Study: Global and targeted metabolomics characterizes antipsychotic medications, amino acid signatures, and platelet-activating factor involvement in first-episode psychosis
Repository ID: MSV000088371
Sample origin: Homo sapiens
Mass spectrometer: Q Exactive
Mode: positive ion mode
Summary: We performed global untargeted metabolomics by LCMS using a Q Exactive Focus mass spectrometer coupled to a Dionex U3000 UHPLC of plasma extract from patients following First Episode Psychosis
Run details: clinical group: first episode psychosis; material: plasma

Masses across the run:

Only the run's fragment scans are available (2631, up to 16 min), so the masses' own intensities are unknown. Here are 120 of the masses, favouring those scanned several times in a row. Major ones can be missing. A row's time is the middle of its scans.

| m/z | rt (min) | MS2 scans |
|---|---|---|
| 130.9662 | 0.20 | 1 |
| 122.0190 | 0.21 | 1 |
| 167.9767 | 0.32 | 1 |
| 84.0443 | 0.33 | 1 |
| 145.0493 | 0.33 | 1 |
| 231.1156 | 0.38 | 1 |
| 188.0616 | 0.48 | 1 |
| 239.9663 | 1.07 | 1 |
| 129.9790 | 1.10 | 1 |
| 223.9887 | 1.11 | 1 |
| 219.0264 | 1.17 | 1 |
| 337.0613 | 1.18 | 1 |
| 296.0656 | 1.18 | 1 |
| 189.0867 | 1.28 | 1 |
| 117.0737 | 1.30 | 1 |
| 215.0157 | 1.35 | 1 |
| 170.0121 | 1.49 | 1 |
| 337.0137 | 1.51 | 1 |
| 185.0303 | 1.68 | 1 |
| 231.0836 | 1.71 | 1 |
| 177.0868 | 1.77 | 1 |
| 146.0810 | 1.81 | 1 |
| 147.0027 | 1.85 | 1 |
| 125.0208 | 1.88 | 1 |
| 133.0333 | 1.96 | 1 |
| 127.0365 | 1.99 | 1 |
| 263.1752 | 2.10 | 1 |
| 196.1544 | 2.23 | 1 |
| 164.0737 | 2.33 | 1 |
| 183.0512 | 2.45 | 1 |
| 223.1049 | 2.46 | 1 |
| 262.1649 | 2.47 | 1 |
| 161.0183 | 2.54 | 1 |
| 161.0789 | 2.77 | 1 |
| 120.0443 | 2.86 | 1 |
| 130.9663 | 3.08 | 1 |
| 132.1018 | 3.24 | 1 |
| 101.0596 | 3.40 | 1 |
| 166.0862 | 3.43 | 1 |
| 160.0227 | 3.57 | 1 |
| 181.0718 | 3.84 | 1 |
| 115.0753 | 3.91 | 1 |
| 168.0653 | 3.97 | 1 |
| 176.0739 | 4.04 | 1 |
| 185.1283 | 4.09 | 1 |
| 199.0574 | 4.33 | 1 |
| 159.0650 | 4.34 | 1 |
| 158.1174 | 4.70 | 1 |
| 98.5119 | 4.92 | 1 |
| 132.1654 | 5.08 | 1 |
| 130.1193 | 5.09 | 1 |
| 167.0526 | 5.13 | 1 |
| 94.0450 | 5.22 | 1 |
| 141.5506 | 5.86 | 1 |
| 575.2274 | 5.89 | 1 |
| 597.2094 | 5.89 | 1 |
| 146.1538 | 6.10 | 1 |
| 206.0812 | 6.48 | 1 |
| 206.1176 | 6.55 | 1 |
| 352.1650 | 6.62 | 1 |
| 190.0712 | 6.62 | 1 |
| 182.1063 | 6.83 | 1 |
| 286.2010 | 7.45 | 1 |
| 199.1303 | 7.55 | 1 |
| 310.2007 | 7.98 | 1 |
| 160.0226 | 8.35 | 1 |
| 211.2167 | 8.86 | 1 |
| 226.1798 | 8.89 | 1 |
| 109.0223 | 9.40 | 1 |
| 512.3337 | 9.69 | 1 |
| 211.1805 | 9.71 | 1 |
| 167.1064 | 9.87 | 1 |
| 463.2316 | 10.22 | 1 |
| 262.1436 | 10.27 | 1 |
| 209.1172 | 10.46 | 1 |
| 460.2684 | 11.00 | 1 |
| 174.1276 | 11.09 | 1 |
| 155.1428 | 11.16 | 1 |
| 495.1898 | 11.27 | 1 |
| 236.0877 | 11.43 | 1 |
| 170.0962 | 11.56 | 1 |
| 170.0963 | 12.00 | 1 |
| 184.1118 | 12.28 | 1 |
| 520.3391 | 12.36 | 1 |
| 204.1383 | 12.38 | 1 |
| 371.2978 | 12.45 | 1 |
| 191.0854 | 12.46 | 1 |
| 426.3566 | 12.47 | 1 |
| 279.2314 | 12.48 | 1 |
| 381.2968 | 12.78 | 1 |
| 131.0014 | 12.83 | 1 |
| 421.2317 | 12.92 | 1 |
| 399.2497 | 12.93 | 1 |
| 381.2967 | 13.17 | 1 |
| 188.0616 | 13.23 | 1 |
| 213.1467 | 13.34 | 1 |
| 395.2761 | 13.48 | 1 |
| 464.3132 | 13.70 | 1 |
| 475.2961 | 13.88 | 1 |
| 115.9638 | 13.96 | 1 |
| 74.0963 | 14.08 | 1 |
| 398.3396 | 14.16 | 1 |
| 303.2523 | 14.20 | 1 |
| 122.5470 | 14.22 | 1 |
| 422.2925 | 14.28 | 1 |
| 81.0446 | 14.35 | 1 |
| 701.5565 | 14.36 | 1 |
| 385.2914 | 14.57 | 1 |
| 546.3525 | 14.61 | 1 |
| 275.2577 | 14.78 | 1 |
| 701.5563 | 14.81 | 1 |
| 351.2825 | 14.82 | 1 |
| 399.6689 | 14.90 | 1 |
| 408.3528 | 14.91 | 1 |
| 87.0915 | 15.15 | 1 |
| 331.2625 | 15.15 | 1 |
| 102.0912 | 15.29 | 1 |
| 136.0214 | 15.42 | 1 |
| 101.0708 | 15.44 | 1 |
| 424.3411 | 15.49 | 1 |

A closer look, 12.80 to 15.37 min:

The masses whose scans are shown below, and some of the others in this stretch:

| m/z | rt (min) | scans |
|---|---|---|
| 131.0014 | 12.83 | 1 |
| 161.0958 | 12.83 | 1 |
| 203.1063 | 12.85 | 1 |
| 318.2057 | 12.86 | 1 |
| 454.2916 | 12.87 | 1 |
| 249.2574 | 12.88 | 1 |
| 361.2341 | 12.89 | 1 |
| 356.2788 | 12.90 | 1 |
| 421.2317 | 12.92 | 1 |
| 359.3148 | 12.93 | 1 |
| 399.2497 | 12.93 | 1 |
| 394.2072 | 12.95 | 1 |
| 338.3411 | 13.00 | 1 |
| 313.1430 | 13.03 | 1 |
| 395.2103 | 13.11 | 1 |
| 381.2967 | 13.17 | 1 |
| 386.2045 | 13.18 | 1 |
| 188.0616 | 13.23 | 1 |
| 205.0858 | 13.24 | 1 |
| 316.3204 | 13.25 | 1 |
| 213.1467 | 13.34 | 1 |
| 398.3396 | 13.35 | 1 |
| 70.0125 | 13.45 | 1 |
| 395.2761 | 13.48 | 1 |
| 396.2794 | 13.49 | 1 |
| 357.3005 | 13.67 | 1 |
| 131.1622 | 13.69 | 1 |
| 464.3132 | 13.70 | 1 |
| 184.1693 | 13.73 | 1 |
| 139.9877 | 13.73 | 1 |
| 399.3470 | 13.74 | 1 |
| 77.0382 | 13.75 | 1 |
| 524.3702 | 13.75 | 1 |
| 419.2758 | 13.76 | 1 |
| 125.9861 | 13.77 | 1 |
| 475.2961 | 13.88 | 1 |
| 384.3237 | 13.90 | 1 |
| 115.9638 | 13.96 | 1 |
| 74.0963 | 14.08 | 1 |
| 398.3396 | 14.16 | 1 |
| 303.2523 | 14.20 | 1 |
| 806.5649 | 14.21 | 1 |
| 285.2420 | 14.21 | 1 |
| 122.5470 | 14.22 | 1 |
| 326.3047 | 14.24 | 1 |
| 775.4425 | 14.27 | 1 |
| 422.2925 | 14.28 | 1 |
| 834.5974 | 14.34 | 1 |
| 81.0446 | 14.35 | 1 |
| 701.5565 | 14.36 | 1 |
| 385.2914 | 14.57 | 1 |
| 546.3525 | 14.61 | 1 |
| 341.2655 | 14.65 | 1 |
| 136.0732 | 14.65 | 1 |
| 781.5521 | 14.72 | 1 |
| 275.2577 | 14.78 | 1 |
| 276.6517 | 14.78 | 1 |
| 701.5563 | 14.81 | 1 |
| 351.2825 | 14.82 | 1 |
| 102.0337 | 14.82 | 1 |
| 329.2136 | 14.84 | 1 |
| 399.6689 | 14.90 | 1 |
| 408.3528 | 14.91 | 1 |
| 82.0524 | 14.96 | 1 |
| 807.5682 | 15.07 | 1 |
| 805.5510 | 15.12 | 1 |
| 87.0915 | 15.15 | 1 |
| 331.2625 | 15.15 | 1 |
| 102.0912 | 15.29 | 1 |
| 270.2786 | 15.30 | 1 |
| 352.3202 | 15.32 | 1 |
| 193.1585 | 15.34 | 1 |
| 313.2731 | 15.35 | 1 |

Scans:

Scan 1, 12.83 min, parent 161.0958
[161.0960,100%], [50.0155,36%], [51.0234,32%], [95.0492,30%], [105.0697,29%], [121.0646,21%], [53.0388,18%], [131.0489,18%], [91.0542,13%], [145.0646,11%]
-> Ion formula C11H13O+; adduct and structure open. (p = 0.99).
Annotated peaks: m/z 50.0155 C4H2+•; m/z 51.0234 C4H3+; m/z 53.0388 C4H5+; m/z 91.0542 C7H7+ loss of C4H6O; m/z 95.0492 C6H7O+ loss of C5H6; m/z 105.0697 C8H9+ loss of C3H4O; m/z 121.0646 C8H9O+ loss of C3H4; m/z 131.0489 C9H7O+ loss of C2H6; m/z 145.0646 C10H9O+ loss of CH4; m/z 161.0960 C11H13O+ precursor

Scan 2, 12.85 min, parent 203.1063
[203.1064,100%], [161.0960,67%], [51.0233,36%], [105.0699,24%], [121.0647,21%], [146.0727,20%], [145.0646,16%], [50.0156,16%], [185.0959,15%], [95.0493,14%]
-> Ion formula C13H15O2+; adduct and structure open. (p = 0.99).
Annotated peaks: m/z 50.0156 C4H2+•; m/z 51.0233 C4H3+; m/z 95.0493 C6H7O+; m/z 105.0699 C8H9+ loss of C5H6O2; m/z 121.0647 C8H9O+ loss of C5H6O; m/z 145.0646 C10H9O+ loss of C3H6O; m/z 146.0727 C10H10O+•; m/z 161.0960 C11H13O+ loss of C2H2O; m/z 185.0959 C13H13O+ loss of H2O; m/z 203.1064 C13H15O2+ precursor

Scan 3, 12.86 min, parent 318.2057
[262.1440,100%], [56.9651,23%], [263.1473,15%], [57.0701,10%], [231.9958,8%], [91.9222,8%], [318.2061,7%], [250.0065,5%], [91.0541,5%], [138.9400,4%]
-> Ion formula C19H28NO3+; adduct and structure open. (p = 0.94).
Annotated peaks: m/z 57.0701 C4H9+; m/z 91.0541 C7H7+; m/z 262.1440 C15H20NO3+ loss of C4H8; m/z 318.2061 C19H28NO3+ precursor

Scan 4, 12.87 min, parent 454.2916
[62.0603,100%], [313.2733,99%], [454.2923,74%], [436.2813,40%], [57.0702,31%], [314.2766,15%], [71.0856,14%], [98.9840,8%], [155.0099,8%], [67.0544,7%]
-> [M+H]+ of LPE 16:0, C21H44NO7P (rule-based lipid annotation).
Annotated peaks: m/z 57.0702 C4H9+; m/z 62.0603 C2H8NO+; m/z 67.0544 C5H7+; m/z 71.0856 C5H11+; m/z 98.9840 H4O4P+; m/z 155.0099 C3H8O5P+; m/z 313.2733 C19H37O3+; m/z 436.2813 C21H43NO6P+ loss of H2O; m/z 454.2923 C21H45NO7P+ precursor

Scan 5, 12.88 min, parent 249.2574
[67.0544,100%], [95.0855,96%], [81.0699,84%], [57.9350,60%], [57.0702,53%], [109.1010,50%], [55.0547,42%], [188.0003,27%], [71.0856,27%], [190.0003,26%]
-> Ion formula C18H33+; adduct and structure open. (p = 1.00).
Annotated peaks: m/z 55.0547 C4H7+; m/z 57.0702 C4H9+; m/z 67.0544 C5H7+; m/z 71.0856 C5H11+; m/z 81.0699 C6H9+; m/z 95.0855 C7H11+; m/z 109.1010 C8H13+

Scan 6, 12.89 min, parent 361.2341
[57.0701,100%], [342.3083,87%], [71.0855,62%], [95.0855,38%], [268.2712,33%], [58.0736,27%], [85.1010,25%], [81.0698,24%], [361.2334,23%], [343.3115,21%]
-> Ion formula C20H34NaO4+; adduct and structure open. Another ion of the same compound would help confirm this. (p = 0.97).
Annotated peaks: m/z 57.0701 C4H9+; m/z 71.0855 C5H11+; m/z 81.0698 C6H9+; m/z 85.1010 C6H13+; m/z 95.0855 C7H11+; m/z 361.2334 C20H34NaO4+ precursor

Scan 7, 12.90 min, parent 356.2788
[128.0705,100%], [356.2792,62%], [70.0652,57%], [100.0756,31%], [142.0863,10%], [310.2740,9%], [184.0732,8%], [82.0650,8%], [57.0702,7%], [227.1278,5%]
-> Ion formula C20H38NO4+; adduct and structure open. (p = 0.99). Likely class: Carboxylic acids and derivatives.
Annotated peaks: m/z 57.0702 C4H9+; m/z 70.0652 C4H8N+; m/z 82.0650 C5H8N+; m/z 100.0756 C5H10NO+; m/z 128.0705 C6H10NO2+; m/z 142.0863 C7H12NO2+; m/z 227.1278 C12H19O4+; m/z 310.2740 C19H36NO2+ loss of CH2O2; m/z 356.2792 C20H38NO4+ precursor

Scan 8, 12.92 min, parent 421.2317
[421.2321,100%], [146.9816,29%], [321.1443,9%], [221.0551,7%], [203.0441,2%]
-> Ion C18H39NaO7P+, likely [M+Na]+ of C18H39O7P; structure open. (p = 1.00).
Possible structures for C18H39O7P [M+Na]+ (probability): Tri(butoxyethyl)phosphate, CCCCOCCOP(=O)(OCCOCCCC)OCCOCCCC, p=17%; other, p=83%
Annotated peaks: m/z 146.9816 C2H5NaO4P+; m/z 203.0441 C6H13NaO4P+; m/z 221.0551 C6H15NaO5P+; m/z 321.1443 C12H27NaO6P+; m/z 421.2321 C18H39NaO7P+ precursor

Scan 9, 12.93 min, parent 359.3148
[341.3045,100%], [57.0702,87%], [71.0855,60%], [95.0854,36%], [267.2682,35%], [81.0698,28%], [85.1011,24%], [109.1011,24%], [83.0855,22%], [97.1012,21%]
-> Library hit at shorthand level: MG 18:0 | C21H42O4 | [M+H]+.
Annotated peaks: m/z 57.0702 C4H9+; m/z 71.0855 C5H11+; m/z 81.0698 C6H9+; m/z 83.0855 C6H11+; m/z 85.1011 C6H13+; m/z 95.0854 C7H11+; m/z 97.1012 C7H13+; m/z 109.1011 C8H13+; m/z 267.2682 C18H35O+ loss of C3H8O3; m/z 341.3045 C21H41O3+ loss of H2O

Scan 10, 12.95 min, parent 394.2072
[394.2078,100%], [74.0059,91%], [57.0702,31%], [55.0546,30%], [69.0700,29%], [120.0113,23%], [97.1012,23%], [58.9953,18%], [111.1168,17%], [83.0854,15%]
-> Ion C18H36NO4S2+, likely [M+H]+ of C18H35NO4S2; structure open. (p = 0.94). Likely class: Carboxylic acids and derivatives.
Possible structures for C18H35NO4S2 [M+H]+ (probability): CCCCCCCCCCCCOC(=O)CCSSCC(N)C(=O)O (in silico), p=21%; other, p=79%
Annotated peaks: m/z 55.0546 C4H7+; m/z 57.0702 C4H9+; m/z 58.9953 C2H3S+; m/z 69.0700 C5H9+; m/z 74.0059 C2H4NS+; m/z 83.0854 C6H11+; m/z 97.1012 C7H13+; m/z 111.1168 C8H15+; m/z 120.0113 C3H6NO2S+; m/z 394.2078 C18H36NO4S2+ precursor

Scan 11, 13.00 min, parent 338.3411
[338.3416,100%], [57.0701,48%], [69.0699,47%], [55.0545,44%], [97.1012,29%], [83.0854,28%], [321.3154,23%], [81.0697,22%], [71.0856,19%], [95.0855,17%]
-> Level 3: C22H43NO | [M+H]+ | FA 22:1 amide or isomer.
Annotated peaks: m/z 55.0545 C4H7+; m/z 57.0701 C4H9+; m/z 69.0699 C5H9+; m/z 71.0856 C5H11+; m/z 81.0697 C6H9+; m/z 83.0854 C6H11+; m/z 95.0855 C7H11+; m/z 97.1012 C7H13+; m/z 338.3416 C22H44NO+ precursor

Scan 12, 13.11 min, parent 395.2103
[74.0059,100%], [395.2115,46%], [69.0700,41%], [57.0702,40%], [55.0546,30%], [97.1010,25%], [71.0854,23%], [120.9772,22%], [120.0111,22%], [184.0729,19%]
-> Formula candidates: C19H31N4O3S+, score 0.08. By mass alone: 97.1010 C7H13+, 71.0854 C5H11+, 69.0700 C5H9+, 57.0702 C4H9+, 55.0546 C4H7+.

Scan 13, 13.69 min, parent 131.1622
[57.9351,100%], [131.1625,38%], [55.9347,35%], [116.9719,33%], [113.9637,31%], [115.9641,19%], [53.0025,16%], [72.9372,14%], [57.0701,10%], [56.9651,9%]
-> Reads as inorganic or metal-containing ion. (p = 0.80)

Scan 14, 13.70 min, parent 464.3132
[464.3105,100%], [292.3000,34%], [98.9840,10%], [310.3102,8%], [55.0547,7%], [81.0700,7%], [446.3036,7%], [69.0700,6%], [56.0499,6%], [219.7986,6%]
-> Likely the lipid LPE O-18:2 (C23H46NO6P, [M+H]+). (p = 0.72).
Annotated peaks: m/z 55.0547 C4H7+; m/z 56.0499 C3H6N+; m/z 69.0700 C5H9+; m/z 81.0700 C6H9+; m/z 98.9840 H4O4P+; m/z 292.3000 C20H38N+; m/z 310.3102 C20H40NO+; m/z 446.3036 C23H45NO5P+ loss of H2O; m/z 464.3105 C23H47NO6P+ precursor

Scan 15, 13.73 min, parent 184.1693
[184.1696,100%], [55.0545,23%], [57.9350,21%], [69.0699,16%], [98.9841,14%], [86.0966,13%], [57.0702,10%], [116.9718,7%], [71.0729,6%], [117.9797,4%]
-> Ion formula probably C11H22NO+. (p = 0.71).
Annotated peaks: m/z 55.0545 C4H7+; m/z 57.0702 C4H9+; m/z 69.0699 C5H9+; m/z 86.0966 C5H12N+ loss of C6H10O; m/z 184.1696 C11H22NO+ precursor

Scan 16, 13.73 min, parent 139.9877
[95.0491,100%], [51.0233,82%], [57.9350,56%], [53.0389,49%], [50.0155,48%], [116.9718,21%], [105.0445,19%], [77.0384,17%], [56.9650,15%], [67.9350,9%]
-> Unknown.

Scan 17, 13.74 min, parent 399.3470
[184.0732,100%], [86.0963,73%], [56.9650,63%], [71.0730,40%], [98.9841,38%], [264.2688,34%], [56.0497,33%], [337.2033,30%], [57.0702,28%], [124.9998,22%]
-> By mass alone: 86.0963 C5H12N+, 57.0702 C4H9+, 56.0497 C3H6N+.

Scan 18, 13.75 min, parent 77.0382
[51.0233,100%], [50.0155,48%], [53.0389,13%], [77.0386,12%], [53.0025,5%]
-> Tentatively Phenol, Oc1ccccc1 (C6H6O, [M+H-H2O]+). (p = 0.67).
Possible structures for C6H6O [M+H-H2O]+ (probability): Phenol, Oc1ccccc1, p=67%; other, p=33%
Annotated peaks: m/z 50.0155 C4H2+•; m/z 51.0233 C4H3+ loss of C2H2; m/z 77.0386 C6H5+ precursor

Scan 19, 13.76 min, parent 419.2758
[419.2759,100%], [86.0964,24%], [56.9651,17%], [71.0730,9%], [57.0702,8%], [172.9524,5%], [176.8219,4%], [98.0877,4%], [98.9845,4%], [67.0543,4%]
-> By mass alone: 86.0964 C5H12N+, 67.0543 C5H7+, 57.0702 C4H9+. Commonly read as 86.0964 (leucine or isoleucine immonium), though other structures fit.

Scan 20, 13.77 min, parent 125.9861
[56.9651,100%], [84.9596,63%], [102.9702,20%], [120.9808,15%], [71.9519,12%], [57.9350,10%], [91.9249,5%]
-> Reads as inorganic or metal-containing ion. (p = 0.80)

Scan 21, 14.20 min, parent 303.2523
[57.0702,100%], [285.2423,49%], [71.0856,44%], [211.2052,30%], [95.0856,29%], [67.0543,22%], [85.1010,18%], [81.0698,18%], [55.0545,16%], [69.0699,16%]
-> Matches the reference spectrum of MG 14:0: C17H34O4, ion [M+H]+.
Annotated peaks: m/z 55.0545 C4H7+; m/z 57.0702 C4H9+; m/z 67.0543 C5H7+; m/z 69.0699 C5H9+; m/z 71.0856 C5H11+; m/z 81.0698 C6H9+; m/z 85.1010 C6H13+; m/z 95.0856 C7H11+; m/z 211.2052 C14H27O+ loss of C3H8O3; m/z 285.2423 C17H33O3+ loss of H2O

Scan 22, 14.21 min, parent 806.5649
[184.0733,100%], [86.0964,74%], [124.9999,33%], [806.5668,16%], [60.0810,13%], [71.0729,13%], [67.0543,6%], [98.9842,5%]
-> Level 3: PC 38:6 | C46H80NO8P | [M+H]+. Sum composition; the individual chains are not resolved.
Annotated peaks: m/z 60.0810 C3H10N+; m/z 67.0543 C5H7+; m/z 86.0964 C5H12N+; m/z 98.9842 H4O4P+; m/z 124.9999 C2H6O4P+; m/z 184.0733 C5H15NO4P+; m/z 806.5668 C46H81NO8P+ precursor

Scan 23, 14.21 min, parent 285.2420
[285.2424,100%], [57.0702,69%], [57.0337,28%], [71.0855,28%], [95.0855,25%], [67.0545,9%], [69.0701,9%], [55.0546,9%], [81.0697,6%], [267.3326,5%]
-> Comes out with scan 21, and together they fit one molecule, C17H34O4, as [M+H]+ there and [M+H-H2O]+ here. That would make the ion C17H33O3+.
Annotated peaks: m/z 55.0546 C4H7+; m/z 57.0337 C3H5O+; m/z 57.0702 C4H9+; m/z 67.0545 C5H7+; m/z 69.0701 C5H9+; m/z 71.0855 C5H11+; m/z 81.0697 C6H9+; m/z 95.0855 C7H11+; m/z 285.2424 C17H33O3+ precursor

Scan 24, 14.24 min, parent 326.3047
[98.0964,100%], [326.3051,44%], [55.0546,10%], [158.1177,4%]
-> Ion C20H40NO2+, likely [M+H]+ of C20H39NO2; structure open. (p = 0.98).
Possible structures for C20H39NO2 [M+H]+ (probability): dodecyl 3-piperidin-1-ylpropanoate, CCCCCCCCCCCCOC(=O)CCN1CCCCC1, p=45%; other, p=55%
Annotated peaks: m/z 55.0546 C4H7+; m/z 98.0964 C6H12N+; m/z 158.1177 C8H16NO2+; m/z 326.3051 C20H40NO2+ precursor

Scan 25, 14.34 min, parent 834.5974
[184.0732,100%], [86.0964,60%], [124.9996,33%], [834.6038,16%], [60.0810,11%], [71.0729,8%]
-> [M+H]+ of PC 40:6, C48H84NO8P. (p = 0.97).
Annotated peaks: m/z 60.0810 C3H10N+; m/z 86.0964 C5H12N+; m/z 124.9996 C2H6O4P+; m/z 184.0732 C5H15NO4P+; m/z 834.6038 C48H85NO8P+ precursor

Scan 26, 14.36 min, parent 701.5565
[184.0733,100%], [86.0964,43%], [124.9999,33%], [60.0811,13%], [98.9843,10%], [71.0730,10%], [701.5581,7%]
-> Level 3: SM 34:2;O2 | C39H77N2O6P | [M+H]+.
Annotated peaks: m/z 60.0811 C3H10N+; m/z 86.0964 C5H12N+; m/z 98.9843 H4O4P+; m/z 124.9999 C2H6O4P+; m/z 184.0733 C5H15NO4P+; m/z 701.5581 C39H78N2O6P+ precursor

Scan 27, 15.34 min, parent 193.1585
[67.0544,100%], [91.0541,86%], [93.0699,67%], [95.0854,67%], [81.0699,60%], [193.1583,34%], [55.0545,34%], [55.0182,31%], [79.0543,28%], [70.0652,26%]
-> Precursor ion composition C13H21O+; no structure assigned.
Annotated peaks: m/z 55.0182 C3H3O+; m/z 55.0545 C4H7+; m/z 67.0544 C5H7+; m/z 79.0543 C6H7+; m/z 81.0699 C6H9+; m/z 91.0541 C7H7+; m/z 93.0699 C7H9+; m/z 95.0854 C7H11+ loss of C6H10O; m/z 193.1583 C13H21O+ precursor

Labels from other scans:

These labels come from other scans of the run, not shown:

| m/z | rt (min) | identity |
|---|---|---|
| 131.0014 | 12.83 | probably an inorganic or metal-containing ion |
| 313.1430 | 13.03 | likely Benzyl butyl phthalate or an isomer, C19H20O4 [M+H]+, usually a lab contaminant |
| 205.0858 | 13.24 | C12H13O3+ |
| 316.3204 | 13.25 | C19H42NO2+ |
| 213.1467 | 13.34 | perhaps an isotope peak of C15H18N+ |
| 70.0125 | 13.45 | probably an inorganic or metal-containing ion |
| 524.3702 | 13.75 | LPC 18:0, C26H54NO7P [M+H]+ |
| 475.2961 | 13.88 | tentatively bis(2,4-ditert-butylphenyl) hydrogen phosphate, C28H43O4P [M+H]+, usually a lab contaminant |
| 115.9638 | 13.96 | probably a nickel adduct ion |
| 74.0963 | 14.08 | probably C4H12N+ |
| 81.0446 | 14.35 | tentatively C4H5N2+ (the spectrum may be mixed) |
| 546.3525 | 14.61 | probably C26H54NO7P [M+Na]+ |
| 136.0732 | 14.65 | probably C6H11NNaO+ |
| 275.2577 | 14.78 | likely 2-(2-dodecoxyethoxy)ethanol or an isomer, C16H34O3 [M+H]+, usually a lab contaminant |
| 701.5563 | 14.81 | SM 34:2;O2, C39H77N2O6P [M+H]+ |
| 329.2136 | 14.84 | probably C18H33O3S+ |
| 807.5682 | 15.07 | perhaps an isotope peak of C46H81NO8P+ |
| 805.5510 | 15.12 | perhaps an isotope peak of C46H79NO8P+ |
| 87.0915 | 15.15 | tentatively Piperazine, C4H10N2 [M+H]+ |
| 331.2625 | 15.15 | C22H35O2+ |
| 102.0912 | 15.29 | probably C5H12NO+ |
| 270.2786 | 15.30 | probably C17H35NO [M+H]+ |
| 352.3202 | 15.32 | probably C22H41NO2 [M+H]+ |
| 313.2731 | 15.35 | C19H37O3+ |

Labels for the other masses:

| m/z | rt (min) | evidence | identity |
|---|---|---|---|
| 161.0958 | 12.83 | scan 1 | C11H13O+ |
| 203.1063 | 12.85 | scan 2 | C13H15O2+ |
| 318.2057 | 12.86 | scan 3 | C19H28NO3+ |
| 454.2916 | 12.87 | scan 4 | LPE 16:0, C21H44NO7P [M+H]+ |
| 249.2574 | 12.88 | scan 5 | C18H33+ |
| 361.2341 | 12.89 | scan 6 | probably C20H34NaO4+ |
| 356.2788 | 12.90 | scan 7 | C20H38NO4+ |
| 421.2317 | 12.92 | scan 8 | probably C18H39O7P [M+Na]+ |
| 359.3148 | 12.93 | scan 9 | putatively MG 18:0, C21H42O4 [M+H]+ |
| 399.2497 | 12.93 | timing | probably [M+H]+ of the molecule that gives 421.2317 (C18H39O7P) |
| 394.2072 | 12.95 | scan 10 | probably C18H35NO4S2 [M+H]+ |
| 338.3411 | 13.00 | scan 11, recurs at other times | tentatively FA 22:1 amide or an isomer, C22H43NO [M+H]+, usually a lab contaminant (perhaps background, or a peak's tail) |
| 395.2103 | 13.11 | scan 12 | not assigned |
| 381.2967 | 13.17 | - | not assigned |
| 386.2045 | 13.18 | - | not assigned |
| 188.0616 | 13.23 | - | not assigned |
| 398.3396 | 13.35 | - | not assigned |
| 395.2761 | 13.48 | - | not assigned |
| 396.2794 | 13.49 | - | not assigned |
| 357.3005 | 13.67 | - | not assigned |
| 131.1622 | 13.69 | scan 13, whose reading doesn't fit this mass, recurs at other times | not assigned (perhaps background, or a peak's tail) |
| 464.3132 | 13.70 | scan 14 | likely LPE O-18:2, C23H46NO6P [M+H]+ |
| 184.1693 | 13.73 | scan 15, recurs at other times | tentatively C11H22NO+ (perhaps background, or a peak's tail) |
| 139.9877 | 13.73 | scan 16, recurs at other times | not assigned (perhaps background, or a peak's tail) |
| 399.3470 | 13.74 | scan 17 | not assigned |
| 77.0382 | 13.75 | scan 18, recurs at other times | tentatively Phenol, C6H6O [M+H-H2O]+ (perhaps background, or a peak's tail) |
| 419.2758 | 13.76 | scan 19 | not assigned |
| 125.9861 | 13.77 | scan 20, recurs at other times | probably an inorganic or metal-containing ion (perhaps background, or a peak's tail) |
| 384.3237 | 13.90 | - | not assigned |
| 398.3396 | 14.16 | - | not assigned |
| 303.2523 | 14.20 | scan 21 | putatively MG 14:0, C17H34O4 [M+H]+ |
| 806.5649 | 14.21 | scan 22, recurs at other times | PC 38:6, C46H80NO8P [M+H]+ (perhaps background, or a peak's tail) |
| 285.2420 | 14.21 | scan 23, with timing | probably [M+H-H2O]+ of the molecule that gives 303.2523 (putatively MG 14:0) |
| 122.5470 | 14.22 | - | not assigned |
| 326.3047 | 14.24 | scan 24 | probably C20H39NO2 [M+H]+ |
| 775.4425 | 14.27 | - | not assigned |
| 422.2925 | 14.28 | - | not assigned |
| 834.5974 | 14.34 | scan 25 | PC 40:6, C48H84NO8P [M+H]+ |
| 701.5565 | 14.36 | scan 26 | SM 34:2;O2, C39H77N2O6P [M+H]+ |
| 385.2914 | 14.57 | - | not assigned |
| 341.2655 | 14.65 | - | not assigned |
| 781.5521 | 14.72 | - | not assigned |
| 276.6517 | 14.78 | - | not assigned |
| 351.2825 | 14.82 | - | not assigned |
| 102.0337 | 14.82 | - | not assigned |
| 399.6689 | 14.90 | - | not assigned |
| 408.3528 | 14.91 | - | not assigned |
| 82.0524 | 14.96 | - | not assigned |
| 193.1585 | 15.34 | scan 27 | C13H21O+ |

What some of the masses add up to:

- At 12.92 min, 2 masses probably come from one molecule, C18H39O7P: 421.2317 [M+Na]+ and 399.2497 [M+H]+.
- At 14.20 min, 2 masses probably come from one molecule, putatively MG 14:0 (C17H34O4): 303.2523 [M+H]+ and 285.2420 [M+H-H2O]+.